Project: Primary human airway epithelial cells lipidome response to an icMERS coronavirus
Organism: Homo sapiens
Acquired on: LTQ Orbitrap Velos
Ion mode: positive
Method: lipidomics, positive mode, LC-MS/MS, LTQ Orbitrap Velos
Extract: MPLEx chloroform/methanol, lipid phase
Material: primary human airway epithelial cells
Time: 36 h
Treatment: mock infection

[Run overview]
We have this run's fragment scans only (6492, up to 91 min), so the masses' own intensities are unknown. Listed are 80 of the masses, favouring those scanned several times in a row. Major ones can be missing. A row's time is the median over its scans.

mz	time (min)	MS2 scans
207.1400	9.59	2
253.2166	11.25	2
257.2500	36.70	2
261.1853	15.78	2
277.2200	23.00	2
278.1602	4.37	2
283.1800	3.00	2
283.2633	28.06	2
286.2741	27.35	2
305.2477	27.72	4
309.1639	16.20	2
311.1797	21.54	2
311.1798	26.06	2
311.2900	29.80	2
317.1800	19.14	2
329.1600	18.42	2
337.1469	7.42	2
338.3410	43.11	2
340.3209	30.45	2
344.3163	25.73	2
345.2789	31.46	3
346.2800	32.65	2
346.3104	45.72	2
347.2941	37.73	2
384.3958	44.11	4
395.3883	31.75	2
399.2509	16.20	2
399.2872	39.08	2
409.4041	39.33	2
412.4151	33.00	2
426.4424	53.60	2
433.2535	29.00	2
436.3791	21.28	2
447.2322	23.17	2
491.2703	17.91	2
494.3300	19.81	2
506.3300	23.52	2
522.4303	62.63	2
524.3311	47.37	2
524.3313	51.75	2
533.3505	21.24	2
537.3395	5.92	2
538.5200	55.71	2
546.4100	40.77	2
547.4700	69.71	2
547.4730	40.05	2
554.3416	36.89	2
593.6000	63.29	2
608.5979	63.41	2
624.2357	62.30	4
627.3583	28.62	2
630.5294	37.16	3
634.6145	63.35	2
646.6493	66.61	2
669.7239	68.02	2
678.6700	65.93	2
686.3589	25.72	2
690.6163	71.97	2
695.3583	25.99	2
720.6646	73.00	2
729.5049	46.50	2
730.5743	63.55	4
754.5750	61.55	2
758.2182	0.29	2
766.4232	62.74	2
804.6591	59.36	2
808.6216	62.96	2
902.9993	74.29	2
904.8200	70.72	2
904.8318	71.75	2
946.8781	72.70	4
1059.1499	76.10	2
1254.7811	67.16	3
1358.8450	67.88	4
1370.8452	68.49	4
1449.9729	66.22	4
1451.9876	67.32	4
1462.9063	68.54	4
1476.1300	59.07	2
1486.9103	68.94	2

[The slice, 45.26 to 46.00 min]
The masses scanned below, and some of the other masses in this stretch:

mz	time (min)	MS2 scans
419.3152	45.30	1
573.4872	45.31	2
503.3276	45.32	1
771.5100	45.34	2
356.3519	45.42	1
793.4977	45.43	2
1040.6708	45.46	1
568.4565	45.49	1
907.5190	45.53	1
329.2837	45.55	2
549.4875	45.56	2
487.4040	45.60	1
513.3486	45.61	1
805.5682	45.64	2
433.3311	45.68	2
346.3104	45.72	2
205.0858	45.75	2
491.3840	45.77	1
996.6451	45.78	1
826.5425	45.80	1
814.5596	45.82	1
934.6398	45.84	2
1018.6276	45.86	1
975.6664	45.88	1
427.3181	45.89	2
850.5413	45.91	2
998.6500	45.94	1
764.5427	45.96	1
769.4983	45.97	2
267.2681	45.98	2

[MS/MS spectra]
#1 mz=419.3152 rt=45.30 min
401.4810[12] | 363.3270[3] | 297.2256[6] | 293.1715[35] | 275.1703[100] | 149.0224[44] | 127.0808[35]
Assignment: Best ion formula, uncertain: C26H43O4+. Much of the strong signal is not assigned to this ion.

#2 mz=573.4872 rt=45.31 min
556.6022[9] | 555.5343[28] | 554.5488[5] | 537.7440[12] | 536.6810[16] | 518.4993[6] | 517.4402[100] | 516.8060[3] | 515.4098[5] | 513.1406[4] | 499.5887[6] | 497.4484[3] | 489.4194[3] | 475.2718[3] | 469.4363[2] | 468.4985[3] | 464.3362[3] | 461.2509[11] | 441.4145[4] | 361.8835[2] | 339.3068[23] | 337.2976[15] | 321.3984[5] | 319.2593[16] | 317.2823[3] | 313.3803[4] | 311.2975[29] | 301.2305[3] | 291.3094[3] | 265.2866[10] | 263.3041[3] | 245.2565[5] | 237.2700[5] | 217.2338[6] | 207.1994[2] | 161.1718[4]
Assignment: Best ion formula, uncertain: C37H65O4+.

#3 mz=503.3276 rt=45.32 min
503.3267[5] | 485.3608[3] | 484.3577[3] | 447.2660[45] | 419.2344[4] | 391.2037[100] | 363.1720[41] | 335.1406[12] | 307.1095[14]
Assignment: [M+H]+ of C30H47O4P; best candidate, uncertain: bis(2,4-ditert-butylphenyl) ethyl phosphate, CCOP(=O)(Oc1ccc(C(C)(C)C)cc1C(C)(C)C)Oc1ccc(C(C)(C)C)cc1C(C)(C)C. Likely class: Organic phosphoric acids and derivatives.
Peaks: m/z 307.1095 C16H20O4P+ (C14H28 lost); m/z 335.1406 C18H24O4P+ (C12H24 lost); m/z 363.1720 C20H28O4P+ (C10H20 lost); m/z 391.2037 C22H32O4P+ (C8H16 lost); m/z 447.2660 C26H40O4P+ (C4H8 lost); m/z 503.3267 precursor
Candidates for C30H47O4P [M+H]+, with the chance of each: bis(2,4-ditert-butylphenyl) ethyl phosphate, CCOP(=O)(Oc1ccc(C(C)(C)C)cc1C(C)(C)C)Oc1ccc(C(C)(C)C)cc1C(C)(C)C 65%; not listed 35%

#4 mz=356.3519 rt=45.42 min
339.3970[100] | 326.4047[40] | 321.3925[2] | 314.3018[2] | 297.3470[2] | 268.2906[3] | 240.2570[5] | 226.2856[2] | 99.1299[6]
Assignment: Best ion formula, uncertain: C22H46NO2+.

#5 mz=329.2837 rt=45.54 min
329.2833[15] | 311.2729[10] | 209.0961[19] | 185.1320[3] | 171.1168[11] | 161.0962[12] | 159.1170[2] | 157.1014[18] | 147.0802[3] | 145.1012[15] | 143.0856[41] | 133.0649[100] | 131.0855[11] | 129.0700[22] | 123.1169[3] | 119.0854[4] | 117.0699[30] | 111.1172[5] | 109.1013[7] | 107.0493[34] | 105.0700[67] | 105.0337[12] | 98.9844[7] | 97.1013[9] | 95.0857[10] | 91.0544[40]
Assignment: Ion formula C23H37O+; adduct and structure open.
Peaks: m/z 91.0544 C7H7+; m/z 95.0857 C7H11+; m/z 97.1013 C7H13+; m/z 105.0337 C7H5O+; m/z 105.0700 C8H9+; m/z 107.0493 C7H7O+; m/z 109.1013 C8H13+; m/z 111.1172 C8H15+; m/z 117.0699 C9H9+; m/z 119.0854 C9H11+; m/z 129.0700 C10H9+; m/z 131.0855 C10H11+ (C13H26O lost); m/z 133.0649 C9H9O+ (C14H28 lost); m/z 143.0856 C11H11+ (C12H26O lost); m/z 145.1012 C11H13+ (C12H24O lost); m/z 157.1014 C12H13+ (C11H24O lost); m/z 161.0962 C11H13O+ (C12H24 lost); m/z 171.1168 C13H15+ (C10H22O lost); m/z 311.2729 C23H35+ (H2O lost); m/z 329.2833 precursor

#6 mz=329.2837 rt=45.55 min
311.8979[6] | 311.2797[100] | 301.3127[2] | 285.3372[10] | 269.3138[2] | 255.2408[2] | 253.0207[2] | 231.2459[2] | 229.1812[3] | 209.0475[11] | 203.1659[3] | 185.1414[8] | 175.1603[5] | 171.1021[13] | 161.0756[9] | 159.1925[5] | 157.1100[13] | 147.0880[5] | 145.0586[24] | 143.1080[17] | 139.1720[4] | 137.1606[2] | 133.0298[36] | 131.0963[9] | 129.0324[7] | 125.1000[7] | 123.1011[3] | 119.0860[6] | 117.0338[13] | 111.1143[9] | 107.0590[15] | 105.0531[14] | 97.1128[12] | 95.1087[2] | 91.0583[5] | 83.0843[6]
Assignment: Ion formula C23H37O+; adduct and structure open. This scan alone may not settle the call. Much of the strong signal is not assigned to this ion.

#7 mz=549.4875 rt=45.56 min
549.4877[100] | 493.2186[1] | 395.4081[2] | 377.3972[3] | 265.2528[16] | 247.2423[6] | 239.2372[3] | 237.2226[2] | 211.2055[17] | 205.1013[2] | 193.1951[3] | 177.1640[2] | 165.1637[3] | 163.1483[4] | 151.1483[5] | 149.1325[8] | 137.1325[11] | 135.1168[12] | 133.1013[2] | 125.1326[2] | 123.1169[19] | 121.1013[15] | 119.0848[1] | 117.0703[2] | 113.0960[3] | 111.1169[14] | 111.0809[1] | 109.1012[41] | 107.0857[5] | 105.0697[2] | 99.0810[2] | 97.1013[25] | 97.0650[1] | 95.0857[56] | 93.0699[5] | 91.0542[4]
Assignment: C35H65O4+; most likely C35H66O5 as [M+H-H2O]+. No structure assigned. Likely class: Glycerolipids.
Peaks: m/z 91.0542 C7H7+; m/z 93.0699 C7H9+; m/z 95.0857 C7H11+; m/z 97.1013 C7H13+; m/z 105.0697 C8H9+; m/z 107.0857 C8H11+; m/z 109.1012 C8H13+; m/z 111.1169 C8H15+; m/z 113.0960 C7H13O+; m/z 121.1013 C9H13+; m/z 123.1169 C9H15+; m/z 125.1326 C9H17+; m/z 135.1168 C10H15+; m/z 137.1325 C10H17+; m/z 149.1325 C11H17+; m/z 151.1483 C11H19+; m/z 163.1483 C12H19+; m/z 165.1637 C12H21+; m/z 177.1640 C13H21+; m/z 193.1951 C14H25+; m/z 211.2055 C14H27O+; m/z 239.2372 C16H31O+; m/z 247.2423 C18H31+; m/z 265.2528 C18H33O+; m/z 549.4877 precursor

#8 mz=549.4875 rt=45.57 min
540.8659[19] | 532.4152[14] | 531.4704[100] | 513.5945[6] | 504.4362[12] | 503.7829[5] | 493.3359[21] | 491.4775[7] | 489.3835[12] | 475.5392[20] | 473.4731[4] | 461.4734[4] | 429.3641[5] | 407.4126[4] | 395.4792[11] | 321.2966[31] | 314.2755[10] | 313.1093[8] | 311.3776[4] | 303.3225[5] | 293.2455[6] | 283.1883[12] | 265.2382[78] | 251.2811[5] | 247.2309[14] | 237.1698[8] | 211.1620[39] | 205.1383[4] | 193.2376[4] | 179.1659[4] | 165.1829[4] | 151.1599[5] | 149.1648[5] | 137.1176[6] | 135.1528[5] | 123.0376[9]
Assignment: Ion formula C35H65O4+; adduct and structure open. This scan alone may not settle the call.

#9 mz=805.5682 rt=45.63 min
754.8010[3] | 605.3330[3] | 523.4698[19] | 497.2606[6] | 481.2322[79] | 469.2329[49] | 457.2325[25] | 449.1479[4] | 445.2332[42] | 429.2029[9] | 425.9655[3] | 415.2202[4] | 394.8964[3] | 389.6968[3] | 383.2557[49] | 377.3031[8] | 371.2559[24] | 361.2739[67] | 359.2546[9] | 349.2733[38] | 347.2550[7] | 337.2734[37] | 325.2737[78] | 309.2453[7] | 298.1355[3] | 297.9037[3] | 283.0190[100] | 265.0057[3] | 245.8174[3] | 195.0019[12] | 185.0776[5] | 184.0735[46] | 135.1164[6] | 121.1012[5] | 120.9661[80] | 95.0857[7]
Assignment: Fragments with one fitting formula: 135.1164 C10H15+, 95.0857 C7H11+.

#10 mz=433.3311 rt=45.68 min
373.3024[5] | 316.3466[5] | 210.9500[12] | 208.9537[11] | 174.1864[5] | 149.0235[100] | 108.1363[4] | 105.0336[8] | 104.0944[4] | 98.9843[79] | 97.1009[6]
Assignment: Best ion formula, uncertain: C27H45O4+.

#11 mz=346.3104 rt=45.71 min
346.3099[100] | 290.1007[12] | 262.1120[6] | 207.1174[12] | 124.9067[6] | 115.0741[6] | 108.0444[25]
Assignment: Best ion formula, uncertain: C23H40NO+.

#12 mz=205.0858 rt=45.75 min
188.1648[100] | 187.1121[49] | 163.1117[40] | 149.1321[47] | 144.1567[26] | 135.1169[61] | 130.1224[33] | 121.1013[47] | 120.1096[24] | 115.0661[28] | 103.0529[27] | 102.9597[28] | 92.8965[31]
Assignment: Unassigned.

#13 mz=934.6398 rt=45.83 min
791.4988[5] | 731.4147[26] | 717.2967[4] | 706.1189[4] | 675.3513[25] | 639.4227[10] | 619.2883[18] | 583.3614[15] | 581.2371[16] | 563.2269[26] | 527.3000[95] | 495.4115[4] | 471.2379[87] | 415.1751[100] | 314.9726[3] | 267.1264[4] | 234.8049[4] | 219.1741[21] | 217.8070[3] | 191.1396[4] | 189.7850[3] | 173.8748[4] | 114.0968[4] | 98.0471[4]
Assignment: [M+NH4]+ of C56H84O10; best candidate, uncertain: CC(C)(C)c1cc(CCC(=O)OCC(CO)(COC(=O)CCc2cc(C(C)(C)C)c(O)c(C(C)(C)C)c2)COC(=O)CCc2cc(C(C)(C)C)c(O)c(C(C)(C)C)c2)cc(C(C)(C)C)c1O.
Peaks: m/z 219.1741 C15H23O+; m/z 415.1751 C23H27O7+; m/z 471.2379 C27H35O7+; m/z 527.3000 C31H43O7+; m/z 581.2371 C32H37O10+; m/z 583.3614 C35H51O7+
Candidates for C56H84O10 [M+NH4]+, with the chance of each: CC(C)(C)c1cc(CCC(=O)OCC(CO)(COC(=O)CCc2cc(C(C)(C)C)c(O)c(C(C)(C)C)c2)COC(=O)CCc2cc(C(C)(C)C)c(O)c(C(C)(C)C)c2)cc(C(C)(C)C)c1O 69%; not listed 31%

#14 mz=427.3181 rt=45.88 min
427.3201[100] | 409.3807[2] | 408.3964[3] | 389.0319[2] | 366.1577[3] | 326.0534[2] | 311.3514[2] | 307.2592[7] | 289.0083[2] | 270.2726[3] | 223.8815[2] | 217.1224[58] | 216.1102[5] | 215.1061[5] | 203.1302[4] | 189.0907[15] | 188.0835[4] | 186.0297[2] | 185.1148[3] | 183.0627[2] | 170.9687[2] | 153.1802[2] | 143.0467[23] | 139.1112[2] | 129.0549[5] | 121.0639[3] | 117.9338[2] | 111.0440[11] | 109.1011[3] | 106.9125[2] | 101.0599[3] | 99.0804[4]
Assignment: Best ion formula, uncertain: C26H44NaO3+.
Peaks: m/z 99.0804 C6H11O+; m/z 101.0599 C5H9O2+; m/z 109.1011 C8H13+; m/z 111.0440 C6H7O2+; m/z 129.0549 C6H9O3+; m/z 143.0467 C8H8NaO+; m/z 185.1148 C8H18NaO3+; m/z 189.0907 C12H13O2+; m/z 217.1224 C14H17O2+; m/z 427.3201 precursor
Candidates for C26H44O3 [M+Na]+, with the chance of each: 1-(4-hydroxyphenyl)ethyl octadecanoate, CCCCCCCCCCCCCCCCCC(=O)OC(C)c1ccc(O)cc1 24%; not listed 76%

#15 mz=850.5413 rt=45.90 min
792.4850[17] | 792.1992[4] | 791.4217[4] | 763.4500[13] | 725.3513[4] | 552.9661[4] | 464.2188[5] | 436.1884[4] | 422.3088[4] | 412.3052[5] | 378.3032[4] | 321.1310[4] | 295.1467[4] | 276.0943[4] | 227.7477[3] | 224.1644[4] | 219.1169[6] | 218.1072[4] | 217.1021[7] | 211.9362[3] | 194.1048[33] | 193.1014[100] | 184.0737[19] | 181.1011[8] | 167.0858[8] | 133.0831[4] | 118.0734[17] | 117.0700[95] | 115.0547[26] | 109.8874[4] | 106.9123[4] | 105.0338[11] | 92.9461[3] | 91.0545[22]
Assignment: Fragments with one fitting formula: 117.0700 C9H9+, 115.0547 C9H7+, 91.0545 C7H7+. Possible markers: 91.0545 (benzyl or tropylium).

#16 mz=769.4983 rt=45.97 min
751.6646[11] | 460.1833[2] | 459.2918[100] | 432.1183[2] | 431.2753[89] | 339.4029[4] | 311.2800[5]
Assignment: Best ion formula, uncertain: C40H75NaO10P+. This ion alone may not settle the call.

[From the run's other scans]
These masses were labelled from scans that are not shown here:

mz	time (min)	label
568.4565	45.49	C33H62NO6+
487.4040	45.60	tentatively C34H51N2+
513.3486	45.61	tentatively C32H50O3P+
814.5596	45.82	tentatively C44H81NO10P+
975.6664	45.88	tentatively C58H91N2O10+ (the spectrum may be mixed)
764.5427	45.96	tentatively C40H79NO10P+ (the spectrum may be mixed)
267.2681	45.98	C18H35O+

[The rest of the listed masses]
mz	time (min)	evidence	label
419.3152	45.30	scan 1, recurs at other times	tentatively C26H43O4+ (the spectrum may be mixed) (perhaps background, or a peak's tail)
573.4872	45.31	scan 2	tentatively C37H65O4+
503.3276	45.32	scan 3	tentatively bis(2,4-ditert-butylphenyl) ethyl phosphate, C30H47O4P [M+H]+, usually a lab contaminant
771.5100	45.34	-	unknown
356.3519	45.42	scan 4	tentatively C22H46NO2+
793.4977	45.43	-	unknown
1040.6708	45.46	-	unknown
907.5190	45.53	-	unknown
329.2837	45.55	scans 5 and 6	C23H37O+
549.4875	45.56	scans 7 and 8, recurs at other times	probably C35H66O5 [M+H-H2O]+ (perhaps background, or a peak's tail)
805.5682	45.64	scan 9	unknown
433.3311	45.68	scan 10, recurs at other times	tentatively C27H45O4+ (perhaps background, or a peak's tail)
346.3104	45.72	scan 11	tentatively C23H40NO+
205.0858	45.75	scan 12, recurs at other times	unknown (perhaps background, or a peak's tail)
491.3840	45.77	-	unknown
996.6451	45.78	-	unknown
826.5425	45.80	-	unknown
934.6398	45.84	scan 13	tentatively CC(C)(C)c1cc(CCC(=O)OCC(CO)(COC(=O)CCc2cc(C(C)(C)C)c(O)c(C(C)(C)C)c2)COC(=O)CCc2cc(C(C)(C)C)c(O)c(C(C)(C)C)c2)cc(C(C)(C)C)c1O, C56H84O10 [M+NH4]+, usually a lab contaminant
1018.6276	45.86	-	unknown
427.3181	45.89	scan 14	tentatively C26H44NaO3+
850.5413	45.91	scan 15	unknown
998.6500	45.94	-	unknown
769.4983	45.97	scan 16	tentatively C40H75NaO10P+